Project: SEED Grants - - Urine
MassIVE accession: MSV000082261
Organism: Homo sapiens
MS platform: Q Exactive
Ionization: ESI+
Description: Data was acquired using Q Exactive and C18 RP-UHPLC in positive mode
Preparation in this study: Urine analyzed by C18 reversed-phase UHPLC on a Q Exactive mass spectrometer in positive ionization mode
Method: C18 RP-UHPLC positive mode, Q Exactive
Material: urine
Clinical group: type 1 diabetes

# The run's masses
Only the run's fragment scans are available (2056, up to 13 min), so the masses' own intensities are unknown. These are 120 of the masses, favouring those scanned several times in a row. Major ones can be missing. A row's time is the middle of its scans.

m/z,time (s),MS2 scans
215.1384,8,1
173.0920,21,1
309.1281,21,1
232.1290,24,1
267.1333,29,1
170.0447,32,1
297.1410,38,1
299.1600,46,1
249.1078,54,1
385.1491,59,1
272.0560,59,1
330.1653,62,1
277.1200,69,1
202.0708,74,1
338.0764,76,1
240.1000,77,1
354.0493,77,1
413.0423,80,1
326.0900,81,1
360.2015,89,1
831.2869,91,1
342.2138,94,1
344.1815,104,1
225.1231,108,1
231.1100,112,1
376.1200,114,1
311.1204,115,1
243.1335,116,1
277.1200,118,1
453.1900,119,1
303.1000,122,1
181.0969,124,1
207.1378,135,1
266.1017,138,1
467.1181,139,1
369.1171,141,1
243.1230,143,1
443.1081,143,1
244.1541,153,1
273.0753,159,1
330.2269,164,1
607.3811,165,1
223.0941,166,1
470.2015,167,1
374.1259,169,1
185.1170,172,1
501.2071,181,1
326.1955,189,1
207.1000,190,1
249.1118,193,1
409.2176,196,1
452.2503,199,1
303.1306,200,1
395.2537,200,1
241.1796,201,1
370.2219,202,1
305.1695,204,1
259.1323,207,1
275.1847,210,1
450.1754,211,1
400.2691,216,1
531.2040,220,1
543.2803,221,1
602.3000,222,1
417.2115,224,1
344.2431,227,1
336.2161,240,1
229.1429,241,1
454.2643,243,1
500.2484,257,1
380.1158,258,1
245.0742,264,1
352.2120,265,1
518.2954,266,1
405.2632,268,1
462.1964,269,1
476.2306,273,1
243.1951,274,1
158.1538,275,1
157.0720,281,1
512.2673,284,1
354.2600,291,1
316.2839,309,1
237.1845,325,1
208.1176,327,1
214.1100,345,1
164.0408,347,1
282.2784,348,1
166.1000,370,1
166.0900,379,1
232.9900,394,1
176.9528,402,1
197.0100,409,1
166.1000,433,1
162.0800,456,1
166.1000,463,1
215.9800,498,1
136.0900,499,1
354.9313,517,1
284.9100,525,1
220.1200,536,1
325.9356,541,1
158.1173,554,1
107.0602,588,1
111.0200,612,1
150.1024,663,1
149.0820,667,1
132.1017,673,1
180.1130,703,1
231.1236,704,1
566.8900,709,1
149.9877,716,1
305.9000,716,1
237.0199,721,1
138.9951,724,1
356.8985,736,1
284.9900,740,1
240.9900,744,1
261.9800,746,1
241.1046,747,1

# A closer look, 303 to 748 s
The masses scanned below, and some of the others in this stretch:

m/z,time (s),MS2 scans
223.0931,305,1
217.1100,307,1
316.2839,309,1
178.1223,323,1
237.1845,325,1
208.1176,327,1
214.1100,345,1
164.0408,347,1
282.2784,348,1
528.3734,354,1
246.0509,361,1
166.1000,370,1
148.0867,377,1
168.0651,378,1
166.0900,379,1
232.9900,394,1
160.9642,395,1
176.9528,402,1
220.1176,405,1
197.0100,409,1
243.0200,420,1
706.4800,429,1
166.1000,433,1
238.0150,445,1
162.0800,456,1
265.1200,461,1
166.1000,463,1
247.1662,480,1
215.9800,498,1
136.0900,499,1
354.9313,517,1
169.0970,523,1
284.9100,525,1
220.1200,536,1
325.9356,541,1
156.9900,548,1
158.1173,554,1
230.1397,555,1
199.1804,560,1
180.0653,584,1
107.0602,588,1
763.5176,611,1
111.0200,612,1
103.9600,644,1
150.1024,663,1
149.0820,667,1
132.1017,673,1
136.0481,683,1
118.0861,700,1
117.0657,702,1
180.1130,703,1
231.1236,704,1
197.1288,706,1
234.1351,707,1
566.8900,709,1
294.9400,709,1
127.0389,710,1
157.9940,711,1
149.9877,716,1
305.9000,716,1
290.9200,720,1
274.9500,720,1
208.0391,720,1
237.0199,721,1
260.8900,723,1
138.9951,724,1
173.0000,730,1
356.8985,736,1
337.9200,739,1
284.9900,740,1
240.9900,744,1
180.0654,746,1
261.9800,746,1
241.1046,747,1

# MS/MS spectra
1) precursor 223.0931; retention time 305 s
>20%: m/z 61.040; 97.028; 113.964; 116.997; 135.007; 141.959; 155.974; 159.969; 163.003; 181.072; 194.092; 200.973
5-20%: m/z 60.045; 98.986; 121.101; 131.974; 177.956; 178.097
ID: Neutral losses: C6H10O5 to 61.040. Fragments with one fitting formula: 121.101 C9H13+, 97.028 C5H5O2+, 60.045 C2H6NO+. Formula: undetermined. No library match.

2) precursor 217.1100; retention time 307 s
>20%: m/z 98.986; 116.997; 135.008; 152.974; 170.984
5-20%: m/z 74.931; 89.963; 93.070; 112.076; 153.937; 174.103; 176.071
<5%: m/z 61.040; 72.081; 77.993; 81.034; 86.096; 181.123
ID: Fragments with one fitting formula: 174.103 C10H12N3+, 112.076 C6H10NO+, 93.070 C7H9+. Formula: undetermined. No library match.

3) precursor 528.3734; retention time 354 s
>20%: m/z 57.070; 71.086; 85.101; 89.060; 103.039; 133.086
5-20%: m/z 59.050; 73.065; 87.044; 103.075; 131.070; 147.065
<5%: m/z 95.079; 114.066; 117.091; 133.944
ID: Tentatively CCCCCCCCCOCCOCCOCCOCCOCCOCCOCCOCC(=O)O (C25H50O10, [M+NH4]+). Likely class: Carboxylic acids and derivatives.
Peak formulas, by exact mass:
57.070 C4H9+
59.050 C3H7O+
71.086 C5H11+
73.065 C4H9O+
85.101 C6H13+
87.044 C4H7O2+
89.060 C4H9O2+
103.039 C4H7O3+
103.075 C5H11O2+
117.091 C6H13O2+
131.070 C6H11O3+
133.086 C6H13O3+
147.065 C6H11O4+
Possible structures for C25H50O10 [M+NH4]+ (probability):
69% CCCCCCCCCOCCOCCOCCOCCOCCOCCOCCOCC(=O)O
31% none of these

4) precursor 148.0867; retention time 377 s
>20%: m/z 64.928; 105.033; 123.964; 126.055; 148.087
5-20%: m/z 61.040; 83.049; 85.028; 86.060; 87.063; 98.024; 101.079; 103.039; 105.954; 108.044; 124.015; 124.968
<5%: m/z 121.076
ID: Best ion formula, uncertain: C8H10N3+. Another ion of the same compound would help confirm this. Much of the strong signal is not assigned to this ion.

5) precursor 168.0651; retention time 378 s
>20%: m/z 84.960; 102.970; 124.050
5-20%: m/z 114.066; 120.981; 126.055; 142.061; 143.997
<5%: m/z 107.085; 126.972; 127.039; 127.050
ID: Probably not a sample metabolite as such: calcium adduct ion, CaC2H14N3O3+.

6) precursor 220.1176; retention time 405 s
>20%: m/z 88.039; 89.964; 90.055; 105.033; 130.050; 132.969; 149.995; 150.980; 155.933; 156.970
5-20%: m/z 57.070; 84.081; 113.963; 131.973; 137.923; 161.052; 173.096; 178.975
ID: Likely formula C9H17NO5 ([M+H]+, ion C9H18NO5+).

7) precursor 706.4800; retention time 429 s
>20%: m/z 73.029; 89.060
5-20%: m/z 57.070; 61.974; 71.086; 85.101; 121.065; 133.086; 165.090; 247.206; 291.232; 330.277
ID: Fragments with one fitting formula: 133.086 C6H13O3+, 121.065 C8H9O+, 89.060 C4H9O2+, 85.101 C6H13+, 73.029 C3H5O2+, 71.086 C5H11+, 57.070 C4H9+. Formula: undetermined. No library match.

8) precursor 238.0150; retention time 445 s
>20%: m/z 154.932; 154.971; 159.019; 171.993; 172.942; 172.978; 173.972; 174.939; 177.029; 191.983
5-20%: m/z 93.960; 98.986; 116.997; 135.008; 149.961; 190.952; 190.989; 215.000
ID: Reads as inorganic or metal-containing ion.

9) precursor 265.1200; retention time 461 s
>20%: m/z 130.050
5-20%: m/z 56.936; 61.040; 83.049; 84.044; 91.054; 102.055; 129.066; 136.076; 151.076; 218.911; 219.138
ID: Fragments with one fitting formula: 151.076 C9H11O2+, 136.076 C8H10NO+, 130.050 C5H8NO3+, 129.066 C5H9N2O2+, 102.055 C4H8NO2+, 91.054 C7H7+, 84.044 C4H6NO+, 83.049 C5H7O+. Formula: undetermined. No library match.

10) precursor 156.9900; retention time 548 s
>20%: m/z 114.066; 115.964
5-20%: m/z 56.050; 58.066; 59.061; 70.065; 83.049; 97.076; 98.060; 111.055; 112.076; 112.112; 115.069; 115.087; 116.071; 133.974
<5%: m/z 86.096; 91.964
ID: Formula: undetermined. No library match.

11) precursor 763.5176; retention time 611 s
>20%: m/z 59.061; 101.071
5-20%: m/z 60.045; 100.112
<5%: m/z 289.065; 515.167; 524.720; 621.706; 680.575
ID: Fragments with one fitting formula: 101.071 C4H9N2O+, 100.112 C6H14N+, 60.045 C2H6NO+, 59.061 C2H7N2+. Formula: undetermined. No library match.

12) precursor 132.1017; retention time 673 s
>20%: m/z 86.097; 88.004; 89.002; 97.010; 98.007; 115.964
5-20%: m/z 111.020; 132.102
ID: [M+H]+ of C6H13NO2; a weak lead is Leucine, CC(C)CC(N)C(=O)O or something close to it. Much of the strong signal is not assigned to this ion.

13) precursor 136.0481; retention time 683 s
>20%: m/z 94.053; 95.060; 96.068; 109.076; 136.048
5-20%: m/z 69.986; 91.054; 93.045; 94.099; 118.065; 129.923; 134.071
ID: Formula: undetermined. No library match.

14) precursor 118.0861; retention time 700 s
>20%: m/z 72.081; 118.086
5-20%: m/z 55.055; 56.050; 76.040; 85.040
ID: Composition C5H12NO2+; not identified further. Likely class: Carboxylic acids and derivatives.
Peak formulas, by exact mass:
55.055 C4H7+
56.050 C3H6N+
72.081 C4H10N+
76.040 C2H6NO2+
118.086 C5H12NO2+ precursor

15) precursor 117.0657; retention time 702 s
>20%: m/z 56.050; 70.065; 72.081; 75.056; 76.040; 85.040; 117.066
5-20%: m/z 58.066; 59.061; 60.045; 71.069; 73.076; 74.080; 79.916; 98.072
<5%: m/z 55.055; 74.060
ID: Composition C4H9N2O2+; not identified further.
Peak formulas, by exact mass:
56.050 C3H6N+
58.066 C3H8N+
59.061 C2H7N2+
60.045 C2H6NO+
73.076 C3H9N2+
74.060 C3H8NO+
75.056 C2H7N2O+
76.040 C2H6NO2+
85.040 C3H5N2O+
117.066 C4H9N2O2+ precursor

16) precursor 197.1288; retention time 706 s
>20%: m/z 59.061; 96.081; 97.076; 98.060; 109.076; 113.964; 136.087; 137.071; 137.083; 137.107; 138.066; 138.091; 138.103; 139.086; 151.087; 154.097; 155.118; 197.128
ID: Neutral losses: C2H2O to 155.118, C2H6O to 151.087, C2H4O2 to 137.107. Fragments with one fitting formula: 155.118 C8H15N2O+, 154.097 C7H12N3O+, 151.087 C8H11N2O+, 139.086 C7H11N2O+, 138.103 C7H12N3+, 138.091 C8H12NO+, 138.066 C6H8N3O+, 137.107 C8H13N2+, 137.071 C7H9N2O+, 136.087 C7H10N3+, 109.076 C6H9N2+, 98.060 C5H8NO+, 97.076 C5H9N2+, 96.081 C6H10N+, 59.061 C2H7N2+. Formula: undetermined. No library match.

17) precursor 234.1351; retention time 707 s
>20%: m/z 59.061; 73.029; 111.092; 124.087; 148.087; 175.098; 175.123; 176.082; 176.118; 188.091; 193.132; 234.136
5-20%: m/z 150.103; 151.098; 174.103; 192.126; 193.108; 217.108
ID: Best ion formula, uncertain: C11H16N5O+. Another ion of the same compound would help confirm this.
Peak formulas, by exact mass:
59.061 C2H7N2+
111.092 C6H11N2+
124.087 C6H10N3+
148.087 C8H10N3+
150.103 C8H12N3+
151.098 C7H11N4+
174.103 C10H12N3+
175.098 C9H11N4+
176.082 C9H10N3O+
176.118 C10H14N3+
193.108 C9H13N4O+
193.132 C9H15N5+•
217.108 C11H13N4O+
234.136 C11H16N5O+ precursor

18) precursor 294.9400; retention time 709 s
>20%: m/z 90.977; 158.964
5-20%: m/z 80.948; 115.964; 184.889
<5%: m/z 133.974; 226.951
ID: Reads as salt cluster ion.

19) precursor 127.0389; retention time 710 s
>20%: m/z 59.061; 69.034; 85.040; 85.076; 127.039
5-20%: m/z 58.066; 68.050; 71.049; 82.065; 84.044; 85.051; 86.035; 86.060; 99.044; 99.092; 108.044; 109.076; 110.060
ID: Neutral losses: CO to 99.044. Fragments with one fitting formula: 99.044 C5H7O2+, 85.040 C3H5N2O+, 71.049 C4H7O+, 69.034 C4H5O+. Formula: undetermined. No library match.

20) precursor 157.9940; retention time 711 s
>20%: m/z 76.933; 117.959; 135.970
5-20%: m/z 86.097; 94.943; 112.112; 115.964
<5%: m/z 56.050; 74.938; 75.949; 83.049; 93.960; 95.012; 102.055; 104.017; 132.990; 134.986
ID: Reads as inorganic or metal-containing ion.

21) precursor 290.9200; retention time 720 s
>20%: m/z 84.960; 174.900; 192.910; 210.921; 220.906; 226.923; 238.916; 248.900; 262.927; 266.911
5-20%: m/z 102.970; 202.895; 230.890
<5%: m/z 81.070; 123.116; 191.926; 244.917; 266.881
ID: Reads as inorganic or metal-containing ion.

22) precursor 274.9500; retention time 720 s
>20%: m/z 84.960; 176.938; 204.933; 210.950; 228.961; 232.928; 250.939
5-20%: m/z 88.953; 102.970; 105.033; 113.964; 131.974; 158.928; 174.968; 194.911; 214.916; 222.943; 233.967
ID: Reads as inorganic or metal-containing ion.

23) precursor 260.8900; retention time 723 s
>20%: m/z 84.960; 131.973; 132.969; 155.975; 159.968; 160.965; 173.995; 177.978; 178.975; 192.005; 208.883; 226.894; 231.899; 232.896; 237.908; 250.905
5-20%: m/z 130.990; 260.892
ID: Reads as inorganic or metal-containing ion.

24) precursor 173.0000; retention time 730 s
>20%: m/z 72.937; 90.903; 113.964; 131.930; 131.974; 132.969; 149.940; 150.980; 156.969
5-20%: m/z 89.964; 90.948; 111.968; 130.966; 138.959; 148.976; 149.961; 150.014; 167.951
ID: Reads as inorganic or metal-containing ion.

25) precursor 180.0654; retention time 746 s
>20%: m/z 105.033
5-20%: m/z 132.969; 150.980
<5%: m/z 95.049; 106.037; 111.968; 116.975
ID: Best ion formula, uncertain: C9H10NO3+. A better scan would help confirm this.
Peak formulas, by exact mass:
105.033 C7H5O+

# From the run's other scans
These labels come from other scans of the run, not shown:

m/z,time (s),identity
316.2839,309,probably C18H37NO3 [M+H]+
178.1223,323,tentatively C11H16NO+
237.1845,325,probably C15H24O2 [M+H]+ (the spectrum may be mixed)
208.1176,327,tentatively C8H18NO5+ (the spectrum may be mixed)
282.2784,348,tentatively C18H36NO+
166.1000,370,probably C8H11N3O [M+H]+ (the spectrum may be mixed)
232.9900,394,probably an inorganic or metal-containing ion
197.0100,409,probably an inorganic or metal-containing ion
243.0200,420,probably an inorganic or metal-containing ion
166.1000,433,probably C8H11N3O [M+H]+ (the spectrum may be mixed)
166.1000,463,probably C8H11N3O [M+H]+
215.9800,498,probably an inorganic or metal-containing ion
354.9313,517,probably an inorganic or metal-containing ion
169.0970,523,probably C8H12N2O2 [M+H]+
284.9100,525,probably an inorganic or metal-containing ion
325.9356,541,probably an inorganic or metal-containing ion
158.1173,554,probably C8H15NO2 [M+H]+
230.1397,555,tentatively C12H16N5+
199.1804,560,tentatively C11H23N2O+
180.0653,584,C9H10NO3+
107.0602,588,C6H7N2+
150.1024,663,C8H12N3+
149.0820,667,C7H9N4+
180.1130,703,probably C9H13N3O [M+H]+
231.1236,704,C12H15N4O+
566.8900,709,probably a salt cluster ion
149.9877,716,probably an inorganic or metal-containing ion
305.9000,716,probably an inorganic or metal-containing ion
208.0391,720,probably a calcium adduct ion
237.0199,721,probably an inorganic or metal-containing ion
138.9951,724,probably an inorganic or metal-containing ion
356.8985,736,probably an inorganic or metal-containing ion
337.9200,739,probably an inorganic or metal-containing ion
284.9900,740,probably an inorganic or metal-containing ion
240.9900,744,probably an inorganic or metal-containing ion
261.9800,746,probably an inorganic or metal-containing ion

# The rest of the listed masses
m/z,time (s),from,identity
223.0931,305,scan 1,unknown
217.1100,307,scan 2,unknown
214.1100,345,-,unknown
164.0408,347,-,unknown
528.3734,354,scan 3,"tentatively CCCCCCCCCOCCOCCOCCOCCOCCOCCOCCOCC(=O)O, C25H50O10 [M+NH4]+, usually a lab contaminant"
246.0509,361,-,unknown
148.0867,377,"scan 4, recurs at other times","tentatively C8H10N3+ (the spectrum may be mixed) (perhaps background, or a peak's tail)"
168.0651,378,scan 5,probably a calcium adduct ion
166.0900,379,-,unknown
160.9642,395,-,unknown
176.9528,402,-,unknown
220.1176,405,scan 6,probably C9H17NO5 [M+H]+
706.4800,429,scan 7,unknown
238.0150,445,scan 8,probably an inorganic or metal-containing ion
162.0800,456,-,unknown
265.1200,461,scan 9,unknown
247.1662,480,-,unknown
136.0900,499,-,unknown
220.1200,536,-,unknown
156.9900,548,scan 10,unknown
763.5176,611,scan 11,unknown
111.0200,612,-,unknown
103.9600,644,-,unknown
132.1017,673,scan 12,"tentatively Leucine or an isomer, C6H13NO2 [M+H]+ (the spectrum may be mixed)"
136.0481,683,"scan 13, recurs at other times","unknown (perhaps background, or a peak's tail)"
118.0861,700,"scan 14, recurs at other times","C5H12NO2+ (perhaps background, or a peak's tail)"
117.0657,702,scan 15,C4H9N2O2+
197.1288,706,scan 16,unknown
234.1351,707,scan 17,tentatively C11H16N5O+
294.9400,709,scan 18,probably a salt cluster ion
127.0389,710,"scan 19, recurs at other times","unknown (perhaps background, or a peak's tail)"
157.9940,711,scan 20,probably an inorganic or metal-containing ion
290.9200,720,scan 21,probably an inorganic or metal-containing ion
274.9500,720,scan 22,probably an inorganic or metal-containing ion
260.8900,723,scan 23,probably an inorganic or metal-containing ion
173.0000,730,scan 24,probably an inorganic or metal-containing ion
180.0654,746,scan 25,tentatively C9H10NO3+
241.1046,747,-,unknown